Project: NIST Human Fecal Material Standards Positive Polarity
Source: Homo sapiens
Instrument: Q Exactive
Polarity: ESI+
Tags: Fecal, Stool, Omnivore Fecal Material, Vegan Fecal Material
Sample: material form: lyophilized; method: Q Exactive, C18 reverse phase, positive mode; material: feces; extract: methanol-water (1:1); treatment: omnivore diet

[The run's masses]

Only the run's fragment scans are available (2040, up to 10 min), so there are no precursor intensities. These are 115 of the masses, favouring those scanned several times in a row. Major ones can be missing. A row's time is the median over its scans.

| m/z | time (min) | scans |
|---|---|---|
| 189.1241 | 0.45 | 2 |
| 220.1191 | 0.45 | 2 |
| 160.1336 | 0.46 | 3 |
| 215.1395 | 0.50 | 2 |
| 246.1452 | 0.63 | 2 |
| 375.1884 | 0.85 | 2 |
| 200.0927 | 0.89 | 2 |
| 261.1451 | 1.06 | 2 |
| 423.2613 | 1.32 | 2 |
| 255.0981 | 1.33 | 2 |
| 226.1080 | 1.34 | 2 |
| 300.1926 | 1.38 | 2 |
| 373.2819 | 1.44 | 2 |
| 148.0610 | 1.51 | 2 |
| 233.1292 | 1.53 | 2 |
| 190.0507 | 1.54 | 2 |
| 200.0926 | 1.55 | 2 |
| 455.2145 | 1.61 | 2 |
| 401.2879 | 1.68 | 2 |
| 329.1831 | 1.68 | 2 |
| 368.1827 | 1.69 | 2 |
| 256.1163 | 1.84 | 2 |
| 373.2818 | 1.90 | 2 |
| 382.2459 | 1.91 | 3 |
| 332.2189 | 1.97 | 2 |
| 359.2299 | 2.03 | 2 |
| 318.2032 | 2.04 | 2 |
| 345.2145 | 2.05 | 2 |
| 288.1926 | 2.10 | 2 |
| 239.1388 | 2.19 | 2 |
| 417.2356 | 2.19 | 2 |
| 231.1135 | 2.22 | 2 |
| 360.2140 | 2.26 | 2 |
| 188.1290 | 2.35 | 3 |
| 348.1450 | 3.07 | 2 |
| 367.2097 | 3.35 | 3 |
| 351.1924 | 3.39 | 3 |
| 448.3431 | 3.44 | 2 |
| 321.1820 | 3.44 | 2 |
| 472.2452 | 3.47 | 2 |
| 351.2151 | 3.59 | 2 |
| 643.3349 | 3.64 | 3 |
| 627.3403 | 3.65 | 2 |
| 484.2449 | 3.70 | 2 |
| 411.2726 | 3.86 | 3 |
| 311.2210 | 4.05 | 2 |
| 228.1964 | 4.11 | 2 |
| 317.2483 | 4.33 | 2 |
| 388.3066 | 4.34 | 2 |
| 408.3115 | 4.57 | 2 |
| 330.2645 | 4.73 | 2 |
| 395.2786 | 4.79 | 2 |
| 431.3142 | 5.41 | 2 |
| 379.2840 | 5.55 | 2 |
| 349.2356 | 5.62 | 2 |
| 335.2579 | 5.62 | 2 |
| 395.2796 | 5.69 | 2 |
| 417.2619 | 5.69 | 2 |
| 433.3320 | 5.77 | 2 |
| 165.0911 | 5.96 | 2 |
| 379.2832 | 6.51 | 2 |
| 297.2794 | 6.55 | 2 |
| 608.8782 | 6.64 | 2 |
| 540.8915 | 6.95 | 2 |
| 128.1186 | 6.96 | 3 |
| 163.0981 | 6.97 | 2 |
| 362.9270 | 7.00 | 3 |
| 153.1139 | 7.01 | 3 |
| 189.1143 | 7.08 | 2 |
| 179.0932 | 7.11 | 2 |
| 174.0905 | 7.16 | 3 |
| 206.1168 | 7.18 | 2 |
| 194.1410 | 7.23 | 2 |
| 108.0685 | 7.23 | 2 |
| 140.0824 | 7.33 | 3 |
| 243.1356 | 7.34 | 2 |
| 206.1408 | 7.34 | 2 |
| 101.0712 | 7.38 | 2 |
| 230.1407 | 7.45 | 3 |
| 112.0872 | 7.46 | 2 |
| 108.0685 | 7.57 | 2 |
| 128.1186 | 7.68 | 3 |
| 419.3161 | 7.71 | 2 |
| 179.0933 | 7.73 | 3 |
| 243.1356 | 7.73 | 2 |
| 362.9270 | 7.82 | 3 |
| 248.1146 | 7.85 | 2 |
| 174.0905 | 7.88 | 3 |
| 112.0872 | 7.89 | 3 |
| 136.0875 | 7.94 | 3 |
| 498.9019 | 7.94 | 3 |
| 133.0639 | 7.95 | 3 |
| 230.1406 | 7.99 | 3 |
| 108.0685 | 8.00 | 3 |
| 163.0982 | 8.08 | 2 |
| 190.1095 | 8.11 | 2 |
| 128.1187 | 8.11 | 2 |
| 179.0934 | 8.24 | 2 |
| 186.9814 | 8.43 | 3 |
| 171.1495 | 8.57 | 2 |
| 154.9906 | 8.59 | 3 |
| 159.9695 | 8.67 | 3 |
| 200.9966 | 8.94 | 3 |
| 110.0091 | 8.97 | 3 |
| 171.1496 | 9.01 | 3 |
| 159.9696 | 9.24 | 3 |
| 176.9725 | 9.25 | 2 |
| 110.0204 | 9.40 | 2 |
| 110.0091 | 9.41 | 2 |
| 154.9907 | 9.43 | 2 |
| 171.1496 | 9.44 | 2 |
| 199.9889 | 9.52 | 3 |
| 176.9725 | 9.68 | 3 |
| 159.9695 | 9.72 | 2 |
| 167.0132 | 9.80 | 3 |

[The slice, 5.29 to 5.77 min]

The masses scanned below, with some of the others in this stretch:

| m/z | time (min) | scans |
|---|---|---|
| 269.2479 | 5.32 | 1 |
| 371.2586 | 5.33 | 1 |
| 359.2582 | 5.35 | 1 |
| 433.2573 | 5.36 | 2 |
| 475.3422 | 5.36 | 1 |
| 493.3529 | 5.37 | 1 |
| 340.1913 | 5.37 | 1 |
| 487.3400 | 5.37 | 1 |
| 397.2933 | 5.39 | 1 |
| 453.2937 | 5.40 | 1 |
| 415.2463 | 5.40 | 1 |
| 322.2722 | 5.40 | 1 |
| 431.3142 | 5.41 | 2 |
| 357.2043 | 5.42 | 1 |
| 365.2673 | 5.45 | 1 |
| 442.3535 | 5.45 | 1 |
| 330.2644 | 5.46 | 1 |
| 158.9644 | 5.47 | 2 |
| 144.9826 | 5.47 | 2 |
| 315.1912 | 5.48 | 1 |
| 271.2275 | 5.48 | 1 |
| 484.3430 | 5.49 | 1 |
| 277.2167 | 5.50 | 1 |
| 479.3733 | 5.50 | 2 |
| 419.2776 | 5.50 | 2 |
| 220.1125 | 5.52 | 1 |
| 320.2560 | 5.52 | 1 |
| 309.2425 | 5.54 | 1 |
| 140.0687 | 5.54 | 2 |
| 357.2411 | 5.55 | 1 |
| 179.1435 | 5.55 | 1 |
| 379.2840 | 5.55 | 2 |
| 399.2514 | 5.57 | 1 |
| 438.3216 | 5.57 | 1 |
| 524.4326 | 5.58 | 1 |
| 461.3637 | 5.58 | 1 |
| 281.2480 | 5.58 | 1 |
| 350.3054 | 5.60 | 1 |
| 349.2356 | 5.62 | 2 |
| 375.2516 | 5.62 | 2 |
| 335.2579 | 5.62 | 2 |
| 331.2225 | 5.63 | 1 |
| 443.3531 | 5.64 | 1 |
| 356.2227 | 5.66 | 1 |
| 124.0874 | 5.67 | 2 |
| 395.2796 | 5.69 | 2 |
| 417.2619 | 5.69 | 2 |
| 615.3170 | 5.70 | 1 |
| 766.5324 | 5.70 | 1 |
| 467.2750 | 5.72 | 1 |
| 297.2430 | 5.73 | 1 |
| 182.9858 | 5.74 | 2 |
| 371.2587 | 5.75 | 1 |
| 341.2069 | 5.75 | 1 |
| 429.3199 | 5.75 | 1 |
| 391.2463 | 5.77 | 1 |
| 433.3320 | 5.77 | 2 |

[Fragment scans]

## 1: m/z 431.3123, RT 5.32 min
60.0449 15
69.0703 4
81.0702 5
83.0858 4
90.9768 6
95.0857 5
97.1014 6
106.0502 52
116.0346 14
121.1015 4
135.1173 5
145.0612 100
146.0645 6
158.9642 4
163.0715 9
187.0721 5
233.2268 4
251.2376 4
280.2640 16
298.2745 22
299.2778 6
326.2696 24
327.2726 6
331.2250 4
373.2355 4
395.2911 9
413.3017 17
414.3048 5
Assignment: Likely formula C22H42N2O6 ([M+H]+, ion C22H43N2O6+). Estimated probability 0.99.
Peaks: 60.0449: C2H6NO+; 69.0703: C5H9+; 81.0702: C6H9+; 83.0858: C6H11+; 95.0857: C7H11+; 97.1014: C7H13+; 106.0502: C3H8NO3+; 116.0346: C4H6NO3+; 135.1173: C10H15+; 145.0612: C5H9N2O3+; 163.0715: C5H11N2O4+; 187.0721: C7H11N2O4+; 251.2376: C17H31O+; 280.2640: C18H34NO+; 298.2745: C18H36NO2+; 326.2696: C19H36NO3+; 395.2911: C22H39N2O4+ loss of 2 H2O; 413.3017: C22H41N2O5+ loss of H2O

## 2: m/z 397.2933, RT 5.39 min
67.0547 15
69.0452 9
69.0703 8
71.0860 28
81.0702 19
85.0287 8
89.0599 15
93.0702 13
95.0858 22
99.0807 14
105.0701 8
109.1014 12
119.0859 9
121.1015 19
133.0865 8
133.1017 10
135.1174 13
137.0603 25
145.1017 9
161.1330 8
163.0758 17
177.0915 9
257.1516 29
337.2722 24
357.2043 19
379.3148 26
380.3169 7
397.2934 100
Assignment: Losses from the precursor: C2H4O2 to 337.2722. Fragments with one fitting formula: 161.1330 C12H17+, 145.1017 C11H13+, 137.0603 C8H9O2+, 135.1174 C10H15+, 133.1017 C10H13+, 133.0865 C6H13O3+, 121.1015 C9H13+, 119.0859 C9H11+, 109.1014 C8H13+, 105.0701 C8H9+, 99.0807 C6H11O+, 95.0858 C7H11+, 93.0702 C7H9+, 89.0599 C4H9O2+, 85.0287 C4H5O2+, 81.0702 C6H9+, 71.0860 C5H11+, 69.0703 C5H9+, 69.0452 C3H5N2+, 67.0547 C5H7+. Commonly read as 133.0865 (polyethylene glycol unit), 89.0599 (polyethylene glycol unit), though other structures fit. No confident formula. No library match.

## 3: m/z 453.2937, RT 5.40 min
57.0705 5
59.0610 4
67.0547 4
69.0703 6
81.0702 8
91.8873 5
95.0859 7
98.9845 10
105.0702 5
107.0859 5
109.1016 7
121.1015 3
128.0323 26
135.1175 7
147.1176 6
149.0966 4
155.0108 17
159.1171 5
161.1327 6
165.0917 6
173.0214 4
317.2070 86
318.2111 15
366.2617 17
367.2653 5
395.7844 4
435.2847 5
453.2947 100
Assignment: Likely formula C22H42N2O6 ([M+Na]+, ion C22H42N2NaO6+). Estimated probability 0.93.
Peaks: 57.0705: C4H9+; 59.0610: C2H7N2+; 67.0547: C5H7+; 69.0703: C5H9+; 81.0702: C6H9+; 95.0859: C7H11+; 105.0702: C8H9+; 107.0859: C8H11+; 109.1016: C8H13+; 128.0323: C3H7NNaO3+; 135.1175: C10H15+; 147.1176: C11H15+; 149.0966: C10H13O+; 159.1171: C12H15+; 161.1327: C12H17+; 165.0917: C10H13O2+; 317.2070: C15H29N2O5+; 366.2617: C19H37NNaO4+ loss of C3H5NO2; 435.2847: C22H40N2NaO5+ loss of H2O; 453.2947: C22H42N2NaO6+ (precursor)
Candidates for C22H42N2O6 [M+Na]+, with the chance of each: 5% N-3-hydroxy-13-methyl-hexadecanoyl glycyl-serine, CC(C)CCCCCCCCCCCC(O)CC(=O)NCC(=O)NC(CO)C(=O)O; 4% CCCCCCCCCCCCCCCC(=O)NC(CO)C(=O)NC(CO)C(=O)O (in silico); 3% CCCC(C)CCCCCCCCCC(O)CC(=O)NCC(=O)NC(CO)C(=O)O; 88% other

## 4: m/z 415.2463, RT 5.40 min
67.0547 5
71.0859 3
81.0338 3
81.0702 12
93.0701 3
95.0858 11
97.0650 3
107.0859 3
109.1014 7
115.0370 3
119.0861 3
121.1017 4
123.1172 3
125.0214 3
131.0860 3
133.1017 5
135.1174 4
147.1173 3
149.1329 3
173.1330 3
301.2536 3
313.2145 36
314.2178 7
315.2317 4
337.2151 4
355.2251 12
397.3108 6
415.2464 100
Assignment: Likely formula C23H36O5 ([M+Na]+, ion C23H36NaO5+). Estimated probability 0.77.
Peaks: 67.0547: C5H7+; 71.0859: C5H11+; 81.0338: C5H5O+; 81.0702: C6H9+; 93.0701: C7H9+; 95.0858: C7H11+; 97.0650: C6H9O+; 107.0859: C8H11+; 109.1014: C8H13+; 115.0370: C3H8NaO3+; 119.0861: C9H11+; 121.1017: C9H13+; 123.1172: C9H15+; 125.0214: C4H6NaO3+; 131.0860: C10H11+; 133.1017: C10H13+; 135.1174: C10H15+; 147.1173: C11H15+; 149.1329: C11H17+; 173.1330: C13H17+; 301.2536: C21H33O+; 313.2145: C19H30NaO2+; 337.2151: C21H30NaO2+ loss of C2H6O3; 355.2251: C21H32NaO3+ loss of C2H4O2; 415.2464: C23H36NaO5+ (precursor)

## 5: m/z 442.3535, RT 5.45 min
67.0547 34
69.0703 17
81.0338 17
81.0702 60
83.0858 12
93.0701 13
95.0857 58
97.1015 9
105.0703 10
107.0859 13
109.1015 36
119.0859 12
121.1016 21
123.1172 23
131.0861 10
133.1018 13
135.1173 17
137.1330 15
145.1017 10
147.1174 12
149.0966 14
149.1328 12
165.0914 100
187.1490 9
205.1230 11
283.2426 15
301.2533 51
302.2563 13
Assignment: Ranked ion formulas (unconfirmed): C25H48NO5+ 0.65. Under C25H48NO5+: assigned ions: 205.1230 C13H17O2+, 187.1490 C14H19+, 165.0914 C10H13O2+, 149.1328 C11H17+, 149.0966 C10H13O+, 147.1174 C11H15+, 145.1017 C11H13+, 137.1330 C10H17+, 135.1173 C10H15+, 133.1018 C10H13+, 131.0861 C10H11+, 123.1172 C9H15+, 121.1016 C9H13+, 119.0859 C9H11+, 109.1015 C8H13+, 107.0859 C8H11+, 105.0703 C8H9+, 97.1015 C7H13+, 95.0857 C7H11+, 93.0701 C7H9+, 83.0858 C6H11+, 81.0702 C6H9+, 81.0338 C5H5O+, 69.0703 C5H9+, 67.0547 C5H7+. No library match.

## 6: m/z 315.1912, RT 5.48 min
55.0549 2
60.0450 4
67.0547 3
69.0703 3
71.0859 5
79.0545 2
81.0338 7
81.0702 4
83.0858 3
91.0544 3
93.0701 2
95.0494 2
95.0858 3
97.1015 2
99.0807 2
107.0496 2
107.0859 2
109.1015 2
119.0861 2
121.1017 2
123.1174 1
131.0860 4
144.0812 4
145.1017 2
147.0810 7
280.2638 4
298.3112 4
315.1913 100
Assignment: Fragments with one fitting formula: 145.1017 C11H13+, 144.0812 C10H10N+, 131.0860 C10H11+, 123.1174 C9H15+, 121.1017 C9H13+, 119.0861 C9H11+, 109.1015 C8H13+, 107.0859 C8H11+, 107.0496 C7H7O+, 99.0807 C6H11O+, 97.1015 C7H13+, 95.0858 C7H11+, 95.0494 C6H7O+, 93.0701 C7H9+, 91.0544 C7H7+, 83.0858 C6H11+, 81.0702 C6H9+, 81.0338 C5H5O+, 79.0545 C6H7+, 71.0859 C5H11+, 69.0703 C5H9+, 67.0547 C5H7+, 60.0450 C2H6NO+, 55.0549 C4H7+. Commonly read as 91.0544 (benzyl or tropylium), though other structures fit. Ranked ion formulas (unconfirmed): C15H27N2O5+ 0.11. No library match.

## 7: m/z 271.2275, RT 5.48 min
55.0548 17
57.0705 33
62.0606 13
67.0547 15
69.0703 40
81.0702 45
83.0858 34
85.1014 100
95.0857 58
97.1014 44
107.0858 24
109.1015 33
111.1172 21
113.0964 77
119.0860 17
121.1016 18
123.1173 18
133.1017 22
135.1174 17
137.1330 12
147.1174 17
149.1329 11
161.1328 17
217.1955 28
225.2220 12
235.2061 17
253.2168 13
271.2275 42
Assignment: Likely formula C16H30O3 ([M+H]+, ion C16H31O3+). Estimated probability 0.88.
Peaks: 55.0548: C4H7+; 57.0705: C4H9+; 67.0547: C5H7+; 69.0703: C5H9+; 81.0702: C6H9+; 83.0858: C6H11+; 85.1014: C6H13+; 95.0857: C7H11+; 97.1014: C7H13+; 107.0858: C8H11+; 109.1015: C8H13+; 111.1172: C8H15+; 113.0964: C7H13O+; 119.0860: C9H11+; 121.1016: C9H13+; 123.1173: C9H15+; 133.1017: C10H13+; 135.1174: C10H15+; 137.1330: C10H17+; 147.1174: C11H15+; 149.1329: C11H17+; 217.1955: C16H25+ loss of 3 H2O; 225.2220: C15H29O+ loss of CH2O2; 235.2061: C16H27O+ loss of 2 H2O; 253.2168: C16H29O2+ loss of H2O; 271.2275: C16H31O3+ (precursor)

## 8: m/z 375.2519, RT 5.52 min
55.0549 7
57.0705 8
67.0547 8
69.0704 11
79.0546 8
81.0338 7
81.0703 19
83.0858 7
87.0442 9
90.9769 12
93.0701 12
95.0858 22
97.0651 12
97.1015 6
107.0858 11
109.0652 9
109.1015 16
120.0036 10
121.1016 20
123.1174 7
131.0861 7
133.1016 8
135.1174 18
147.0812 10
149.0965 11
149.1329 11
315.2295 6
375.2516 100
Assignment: Ion formula probably C21H36NaO4+. Another ion of the same compound would help confirm this. Estimated probability 0.73.
Peaks: 55.0549: C4H7+; 57.0705: C4H9+; 67.0547: C5H7+; 69.0704: C5H9+; 79.0546: C6H7+; 81.0338: C5H5O+; 81.0703: C6H9+; 83.0858: C6H11+; 87.0442: C4H7O2+; 93.0701: C7H9+; 95.0858: C7H11+; 97.0651: C6H9O+; 97.1015: C7H13+; 107.0858: C8H11+; 109.0652: C7H9O+; 109.1015: C8H13+; 121.1016: C9H13+; 123.1174: C9H15+; 131.0861: C10H11+; 133.1016: C10H13+; 135.1174: C10H15+; 147.0812: C10H11O+; 149.0965: C10H13O+; 149.1329: C11H17+; 315.2295: C19H32NaO2+ loss of C2H4O2; 375.2516: C21H36NaO4+ (precursor)

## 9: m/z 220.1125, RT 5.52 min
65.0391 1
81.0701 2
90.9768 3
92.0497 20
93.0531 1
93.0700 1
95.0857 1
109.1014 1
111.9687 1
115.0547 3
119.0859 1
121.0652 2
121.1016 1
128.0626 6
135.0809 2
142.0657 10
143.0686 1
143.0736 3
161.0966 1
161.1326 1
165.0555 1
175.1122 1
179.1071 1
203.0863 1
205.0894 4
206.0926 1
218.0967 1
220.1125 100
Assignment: [M+H]+ of C16H13N; best candidate, uncertain: N-Phenyl-1-naphthylamine, c1ccc(Nc2cccc3ccccc23)cc1. Estimated probability 0.52.
Peaks: 65.0391: C5H5+; 81.0701: C6H9+; 92.0497: C6H6N+; 115.0547: C9H7+; 128.0626: C10H8+•; 142.0657: C10H8N+ loss of C6H6; 143.0736: C10H9N+•; 203.0863: C16H11+ loss of NH3; 205.0894: C15H11N+•; 220.1125: C16H14N+ (precursor)
Candidates for C16H13N [M+H]+, with the chance of each: 52% N-Phenyl-1-naphthylamine, c1ccc(Nc2cccc3ccccc23)cc1; 22% N-phenyl-3H-naphthalen-2-imine, C1=c2ccccc2=CC(=Nc2ccccc2)C1; 26% other

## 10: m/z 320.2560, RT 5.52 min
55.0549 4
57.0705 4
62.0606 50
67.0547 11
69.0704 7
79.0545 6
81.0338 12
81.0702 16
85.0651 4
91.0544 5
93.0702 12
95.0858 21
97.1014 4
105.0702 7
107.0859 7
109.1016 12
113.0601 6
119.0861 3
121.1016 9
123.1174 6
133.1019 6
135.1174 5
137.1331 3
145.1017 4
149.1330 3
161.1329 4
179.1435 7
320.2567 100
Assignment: Fragments with one fitting formula: 137.1331 C10H17+, 123.1174 C9H15+, 119.0861 C9H11+, 113.0601 C6H9O2+, 109.1016 C8H13+, 107.0859 C8H11+, 105.0702 C8H9+, 97.1014 C7H13+, 95.0858 C7H11+, 93.0702 C7H9+, 91.0544 C7H7+, 85.0651 C5H9O+, 81.0702 C6H9+, 81.0338 C5H5O+, 79.0545 C6H7+, 69.0704 C5H9+, 67.0547 C5H7+, 62.0606 C2H8NO+, 57.0705 C4H9+, 55.0549 C4H7+. No confident formula. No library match.

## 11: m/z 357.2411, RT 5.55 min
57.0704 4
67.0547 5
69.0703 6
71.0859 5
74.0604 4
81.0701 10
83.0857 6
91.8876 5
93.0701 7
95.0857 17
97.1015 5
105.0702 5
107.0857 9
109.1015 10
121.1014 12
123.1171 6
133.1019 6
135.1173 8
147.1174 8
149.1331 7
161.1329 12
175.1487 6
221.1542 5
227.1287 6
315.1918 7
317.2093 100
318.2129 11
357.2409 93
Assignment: Ion formula probably C21H34NaO3+. Possibly formed in the source. Estimated probability 0.85.
Peaks: 57.0704: C4H9+; 67.0547: C5H7+; 69.0703: C5H9+; 71.0859: C5H11+; 81.0701: C6H9+; 83.0857: C6H11+; 93.0701: C7H9+; 95.0857: C7H11+; 97.1015: C7H13+; 105.0702: C8H9+; 107.0857: C8H11+; 109.1015: C8H13+; 121.1014: C9H13+; 123.1171: C9H15+; 133.1019: C10H13+; 135.1173: C10H15+; 147.1174: C11H15+; 149.1331: C11H17+; 161.1329: C12H17+; 175.1487: C13H19+; 221.1542: C14H21O2+; 317.2093: C18H30NaO3+ loss of C3H4; 357.2409: C21H34NaO3+ (precursor)

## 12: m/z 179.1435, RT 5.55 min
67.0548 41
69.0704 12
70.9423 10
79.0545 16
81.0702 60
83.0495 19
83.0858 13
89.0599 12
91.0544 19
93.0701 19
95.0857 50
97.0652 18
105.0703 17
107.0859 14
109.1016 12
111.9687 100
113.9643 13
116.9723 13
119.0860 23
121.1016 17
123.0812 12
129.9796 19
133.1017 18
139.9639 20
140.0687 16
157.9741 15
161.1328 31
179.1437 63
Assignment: Composition C12H19O+; not identified further. Estimated probability 0.98.
Peaks: 67.0548: C5H7+; 69.0704: C5H9+; 79.0545: C6H7+; 81.0702: C6H9+ loss of C6H10O; 83.0495: C5H7O+ loss of C7H12; 83.0858: C6H11+ loss of C6H8O; 91.0544: C7H7+ loss of C5H12O; 93.0701: C7H9+ loss of C5H10O; 95.0857: C7H11+ loss of C5H8O; 97.0652: C6H9O+ loss of C6H10; 105.0703: C8H9+ loss of C4H10O; 107.0859: C8H11+ loss of C4H8O; 109.1016: C8H13+ loss of C4H6O; 119.0860: C9H11+ loss of C3H8O; 121.1016: C9H13+ loss of C3H6O; 123.0812: C8H11O+ loss of C4H8; 133.1017: C10H13+ loss of C2H6O; 161.1328: C12H17+ loss of H2O; 179.1437: C12H19O+ (precursor)

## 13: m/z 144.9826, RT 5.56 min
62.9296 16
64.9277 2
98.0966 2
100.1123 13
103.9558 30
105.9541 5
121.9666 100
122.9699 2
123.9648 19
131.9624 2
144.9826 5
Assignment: Reads as inorganic or metal-containing ion. Estimated probability 0.80.

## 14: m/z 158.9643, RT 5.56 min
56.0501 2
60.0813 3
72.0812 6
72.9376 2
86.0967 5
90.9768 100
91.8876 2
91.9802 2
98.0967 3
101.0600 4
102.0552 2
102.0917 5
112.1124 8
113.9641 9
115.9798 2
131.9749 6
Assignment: Reads as salt cluster ion. A better scan would help confirm this. Estimated probability 0.78.

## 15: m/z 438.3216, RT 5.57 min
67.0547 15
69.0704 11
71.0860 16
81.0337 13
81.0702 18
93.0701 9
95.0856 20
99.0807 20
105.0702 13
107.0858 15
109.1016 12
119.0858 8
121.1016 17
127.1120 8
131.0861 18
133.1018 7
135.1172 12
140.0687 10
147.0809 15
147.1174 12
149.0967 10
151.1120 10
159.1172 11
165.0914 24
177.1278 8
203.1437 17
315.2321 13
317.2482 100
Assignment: Ion formula probably C25H44NO5+. Estimated probability 0.53.
Peaks: 67.0547: C5H7+; 69.0704: C5H9+; 71.0860: C5H11+; 81.0337: C5H5O+; 81.0702: C6H9+; 93.0701: C7H9+; 95.0856: C7H11+; 99.0807: C6H11O+; 105.0702: C8H9+; 107.0858: C8H11+; 109.1016: C8H13+; 119.0858: C9H11+; 121.1016: C9H13+; 127.1120: C8H15O+; 131.0861: C10H11+; 133.1018: C10H13+; 135.1172: C10H15+; 147.0809: C10H11O+; 147.1174: C11H15+; 149.0967: C10H13O+; 151.1120: C10H15O+; 159.1172: C12H15+; 165.0914: C10H13O2+; 177.1278: C12H17O+; 203.1437: C14H19O+; 317.2482: C21H33O2+

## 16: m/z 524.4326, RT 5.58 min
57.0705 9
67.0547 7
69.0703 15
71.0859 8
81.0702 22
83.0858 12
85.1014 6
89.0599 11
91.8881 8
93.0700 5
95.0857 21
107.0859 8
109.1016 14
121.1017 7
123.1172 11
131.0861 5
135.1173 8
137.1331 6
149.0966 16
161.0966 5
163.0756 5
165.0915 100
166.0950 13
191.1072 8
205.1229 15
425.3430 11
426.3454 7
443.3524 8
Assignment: Likely formula C31H54O5 ([M+NH4]+, ion C31H58NO5+). Estimated probability 0.77.
Peaks: 57.0705: C4H9+; 67.0547: C5H7+; 69.0703: C5H9+; 71.0859: C5H11+; 81.0702: C6H9+; 83.0858: C6H11+; 85.1014: C6H13+; 93.0700: C7H9+; 95.0857: C7H11+; 107.0859: C8H11+; 109.1016: C8H13+; 121.1017: C9H13+; 123.1172: C9H15+; 131.0861: C10H11+; 135.1173: C10H15+; 137.1331: C10H17+; 149.0966: C10H13O+; 161.0966: C11H13O+; 163.0756: C10H11O2+; 165.0915: C10H13O2+; 191.1072: C12H15O2+; 205.1229: C13H17O2+; 425.3430: C29H45O2+; 443.3524: C29H47O3+

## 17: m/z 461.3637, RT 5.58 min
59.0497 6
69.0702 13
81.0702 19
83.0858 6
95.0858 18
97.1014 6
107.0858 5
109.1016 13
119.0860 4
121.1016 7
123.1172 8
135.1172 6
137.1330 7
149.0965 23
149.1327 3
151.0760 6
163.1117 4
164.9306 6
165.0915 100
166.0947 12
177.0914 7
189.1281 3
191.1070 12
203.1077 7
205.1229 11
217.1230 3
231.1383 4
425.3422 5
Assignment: [M+H]+ of C29H48O4; a weak lead is 13'-carboxy-alpha-tocopherol, Cc1c(C)c2c(c(C)c1O)CCC(C)(CCCC(C)CCCC(C)CCCC(C)C(=O)O)O2 or something close to it. Estimated probability 0.52. Class: Prenol lipids.
Peaks: 59.0497: C3H7O+; 69.0702: C5H9+; 81.0702: C6H9+; 83.0858: C6H11+; 95.0858: C7H11+; 97.1014: C7H13+; 107.0858: C8H11+; 109.1016: C8H13+; 119.0860: C9H11+; 121.1016: C9H13+; 123.1172: C9H15+; 135.1172: C10H15+; 137.1330: C10H17+; 149.0965: C10H13O+; 151.0760: C9H11O2+; 165.0915: C10H13O2+; 177.0914: C11H13O2+; 191.1070: C12H15O2+; 203.1077: C13H15O2+; 205.1229: C13H17O2+; 231.1383: C15H19O2+; 425.3422: C29H45O2+ loss of 2 H2O

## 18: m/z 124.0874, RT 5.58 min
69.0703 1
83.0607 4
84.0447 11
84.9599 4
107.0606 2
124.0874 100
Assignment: Ion formula probably C6H10N3+.

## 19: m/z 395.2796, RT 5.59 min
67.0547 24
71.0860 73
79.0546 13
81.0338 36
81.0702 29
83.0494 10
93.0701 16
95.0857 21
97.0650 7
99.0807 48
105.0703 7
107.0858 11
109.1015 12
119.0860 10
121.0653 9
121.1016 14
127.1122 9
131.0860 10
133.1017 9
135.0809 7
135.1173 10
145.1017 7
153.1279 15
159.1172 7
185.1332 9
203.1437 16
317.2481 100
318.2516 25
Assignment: Likely formula C23H38O5 ([M+H]+, ion C23H39O5+). Another ion of the same compound would help confirm this. Estimated probability 0.90.
Peaks: 67.0547: C5H7+; 71.0860: C5H11+; 79.0546: C6H7+; 81.0338: C5H5O+; 81.0702: C6H9+; 83.0494: C5H7O+; 93.0701: C7H9+; 95.0857: C7H11+; 97.0650: C6H9O+; 99.0807: C6H11O+; 105.0703: C8H9+; 107.0858: C8H11+; 109.1015: C8H13+; 119.0860: C9H11+; 121.0653: C8H9O+; 121.1016: C9H13+; 127.1122: C8H15O+; 131.0860: C10H11+; 133.1017: C10H13+; 135.0809: C9H11O+; 135.1173: C10H15+; 145.1017: C11H13+; 153.1279: C10H17O+; 159.1172: C12H15+; 185.1332: C14H17+; 203.1437: C14H19O+; 317.2481: C21H33O2+ loss of C2H6O3

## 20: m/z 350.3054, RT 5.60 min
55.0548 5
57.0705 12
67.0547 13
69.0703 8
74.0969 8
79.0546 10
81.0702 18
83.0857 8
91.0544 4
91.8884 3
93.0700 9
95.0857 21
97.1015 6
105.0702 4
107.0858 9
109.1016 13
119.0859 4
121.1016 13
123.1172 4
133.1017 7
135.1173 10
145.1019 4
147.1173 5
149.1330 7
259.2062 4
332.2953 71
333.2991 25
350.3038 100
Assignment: Losses from the precursor: H2O to 332.2953. Fragments with one fitting formula: 149.1330 C11H17+, 147.1173 C11H15+, 145.1019 C11H13+, 135.1173 C10H15+, 133.1017 C10H13+, 123.1172 C9H15+, 121.1016 C9H13+, 119.0859 C9H11+, 109.1016 C8H13+, 107.0858 C8H11+, 105.0702 C8H9+, 97.1015 C7H13+, 95.0857 C7H11+, 93.0700 C7H9+, 91.0544 C7H7+, 83.0857 C6H11+, 81.0702 C6H9+, 79.0546 C6H7+, 74.0969 C4H12N+, 69.0703 C5H9+, 67.0547 C5H7+, 57.0705 C4H9+, 55.0548 C4H7+. No confident formula. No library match.

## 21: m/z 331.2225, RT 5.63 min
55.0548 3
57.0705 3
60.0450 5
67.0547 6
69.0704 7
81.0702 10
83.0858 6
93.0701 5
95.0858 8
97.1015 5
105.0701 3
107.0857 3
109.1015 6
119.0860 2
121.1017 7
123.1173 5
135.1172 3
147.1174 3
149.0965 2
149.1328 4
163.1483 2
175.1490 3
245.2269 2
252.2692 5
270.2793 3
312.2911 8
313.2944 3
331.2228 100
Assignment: Fragments with one fitting formula: 163.1483 C12H19+, 149.1328 C11H17+, 147.1174 C11H15+, 135.1172 C10H15+, 123.1173 C9H15+, 121.1017 C9H13+, 119.0860 C9H11+, 109.1015 C8H13+, 107.0857 C8H11+, 105.0701 C8H9+, 97.1015 C7H13+, 95.0858 C7H11+, 93.0701 C7H9+, 83.0858 C6H11+, 81.0702 C6H9+, 69.0704 C5H9+, 67.0547 C5H7+, 60.0450 C2H6NO+, 57.0705 C4H9+, 55.0548 C4H7+. No confident formula. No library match.

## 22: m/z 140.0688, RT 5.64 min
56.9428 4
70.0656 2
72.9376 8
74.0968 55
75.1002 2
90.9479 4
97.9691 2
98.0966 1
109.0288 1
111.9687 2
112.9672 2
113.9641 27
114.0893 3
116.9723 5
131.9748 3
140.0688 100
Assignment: Reads as inorganic or metal-containing ion. A better scan would help confirm this. Estimated probability 0.78.

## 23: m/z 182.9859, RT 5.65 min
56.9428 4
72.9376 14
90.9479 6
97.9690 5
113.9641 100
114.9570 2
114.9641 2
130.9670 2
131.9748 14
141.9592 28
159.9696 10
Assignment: Reads as inorganic or metal-containing ion. Estimated probability 0.80.

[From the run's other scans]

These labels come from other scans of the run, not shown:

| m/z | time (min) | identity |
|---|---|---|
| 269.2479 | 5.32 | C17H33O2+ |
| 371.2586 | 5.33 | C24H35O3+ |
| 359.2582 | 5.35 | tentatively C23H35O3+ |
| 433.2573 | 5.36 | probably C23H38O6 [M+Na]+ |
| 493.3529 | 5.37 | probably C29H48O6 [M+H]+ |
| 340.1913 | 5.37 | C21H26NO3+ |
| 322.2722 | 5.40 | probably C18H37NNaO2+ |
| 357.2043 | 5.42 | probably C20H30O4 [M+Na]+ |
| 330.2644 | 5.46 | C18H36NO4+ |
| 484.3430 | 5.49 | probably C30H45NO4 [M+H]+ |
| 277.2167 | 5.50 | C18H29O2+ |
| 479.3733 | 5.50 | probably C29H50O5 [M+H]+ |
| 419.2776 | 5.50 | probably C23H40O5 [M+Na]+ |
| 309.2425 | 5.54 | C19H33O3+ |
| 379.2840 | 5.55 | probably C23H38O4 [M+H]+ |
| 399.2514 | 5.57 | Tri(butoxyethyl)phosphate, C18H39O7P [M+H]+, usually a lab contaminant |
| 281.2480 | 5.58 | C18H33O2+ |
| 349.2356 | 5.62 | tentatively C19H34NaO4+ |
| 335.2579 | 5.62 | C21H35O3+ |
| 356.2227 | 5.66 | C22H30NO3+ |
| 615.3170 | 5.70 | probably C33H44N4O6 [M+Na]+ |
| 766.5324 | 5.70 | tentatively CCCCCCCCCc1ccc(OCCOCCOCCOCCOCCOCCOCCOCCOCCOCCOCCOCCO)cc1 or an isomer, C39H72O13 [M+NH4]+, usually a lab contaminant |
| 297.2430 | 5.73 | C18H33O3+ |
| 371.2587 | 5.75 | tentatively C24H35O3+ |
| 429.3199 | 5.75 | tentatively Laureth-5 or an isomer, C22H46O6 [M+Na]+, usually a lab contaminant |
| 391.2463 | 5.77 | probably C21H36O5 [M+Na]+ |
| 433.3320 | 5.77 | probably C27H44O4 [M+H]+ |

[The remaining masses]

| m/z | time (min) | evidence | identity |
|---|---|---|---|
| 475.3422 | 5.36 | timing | probably [M+H-H2O]+ of the molecule that gives 493.3529 (C29H48O6) |
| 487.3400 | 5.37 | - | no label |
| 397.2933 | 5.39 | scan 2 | no label |
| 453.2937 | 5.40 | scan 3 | probably C22H42N2O6 [M+Na]+ |
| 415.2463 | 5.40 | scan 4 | probably C23H36O5 [M+Na]+ |
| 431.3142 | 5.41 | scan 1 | probably C22H42N2O6 [M+H]+ |
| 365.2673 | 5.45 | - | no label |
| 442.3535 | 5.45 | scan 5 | no label |
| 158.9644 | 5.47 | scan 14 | probably a salt cluster ion |
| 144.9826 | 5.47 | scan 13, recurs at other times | probably an inorganic or metal-containing ion (perhaps background, or a peak's tail) |
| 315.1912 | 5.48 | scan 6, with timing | probably [M+2Na-H]+ of the molecule that gives 271.2275 (C16H30O3) |
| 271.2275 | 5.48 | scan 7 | probably C16H30O3 [M+H]+ |
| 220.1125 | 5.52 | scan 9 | tentatively N-Phenyl-1-naphthylamine, C16H13N [M+H]+, usually a lab contaminant |
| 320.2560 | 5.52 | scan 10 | no label |
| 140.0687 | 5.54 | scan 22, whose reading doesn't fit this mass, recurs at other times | no label (perhaps background, or a peak's tail) |
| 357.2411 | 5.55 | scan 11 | tentatively C21H34NaO3+ |
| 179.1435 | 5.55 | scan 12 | C12H19O+ |
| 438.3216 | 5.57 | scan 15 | tentatively C25H44NO5+ |
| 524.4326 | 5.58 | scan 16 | probably C31H54O5 [M+NH4]+ |
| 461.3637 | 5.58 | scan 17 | tentatively 13'-carboxy-alpha-tocopherol or an isomer, C29H48O4 [M+H]+ |
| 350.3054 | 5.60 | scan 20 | no label |
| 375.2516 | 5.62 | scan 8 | tentatively C21H36NaO4+ |
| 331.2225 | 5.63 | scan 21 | no label |
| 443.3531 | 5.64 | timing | probably [M+H-H2O]+ of the molecule that gives 461.3637 (tentatively 13'-carboxy-alpha-tocopherol or an isomer) |
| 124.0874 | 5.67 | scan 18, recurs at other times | tentatively C6H10N3+ (perhaps background, or a peak's tail) |
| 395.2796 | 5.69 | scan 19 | probably C23H38O5 [M+H]+ |
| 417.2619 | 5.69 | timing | probably [M+Na]+ of the molecule that gives 395.2796 (C23H38O5) |
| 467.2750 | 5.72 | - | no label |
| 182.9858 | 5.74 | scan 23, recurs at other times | probably an inorganic or metal-containing ion (perhaps background, or a peak's tail) |
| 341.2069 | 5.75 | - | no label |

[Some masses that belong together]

- At 5.37 min, 2 masses probably come from one molecule, C29H48O6: 493.3529 [M+H]+ and 475.3422 [M+H-H2O]+.
- At 5.48 min, 2 masses probably come from one molecule, C16H30O3: 271.2275 [M+H]+ and 315.1912 [M+2Na-H]+.
- At 5.58 min, 2 masses probably come from one molecule, tentatively 13'-carboxy-alpha-tocopherol or an isomer (C29H48O4): 461.3637 [M+H]+ and 443.3531 [M+H-H2O]+.
- At 5.69 min, 2 masses probably come from one molecule, C23H38O5: 395.2796 [M+H]+ and 417.2619 [M+Na]+.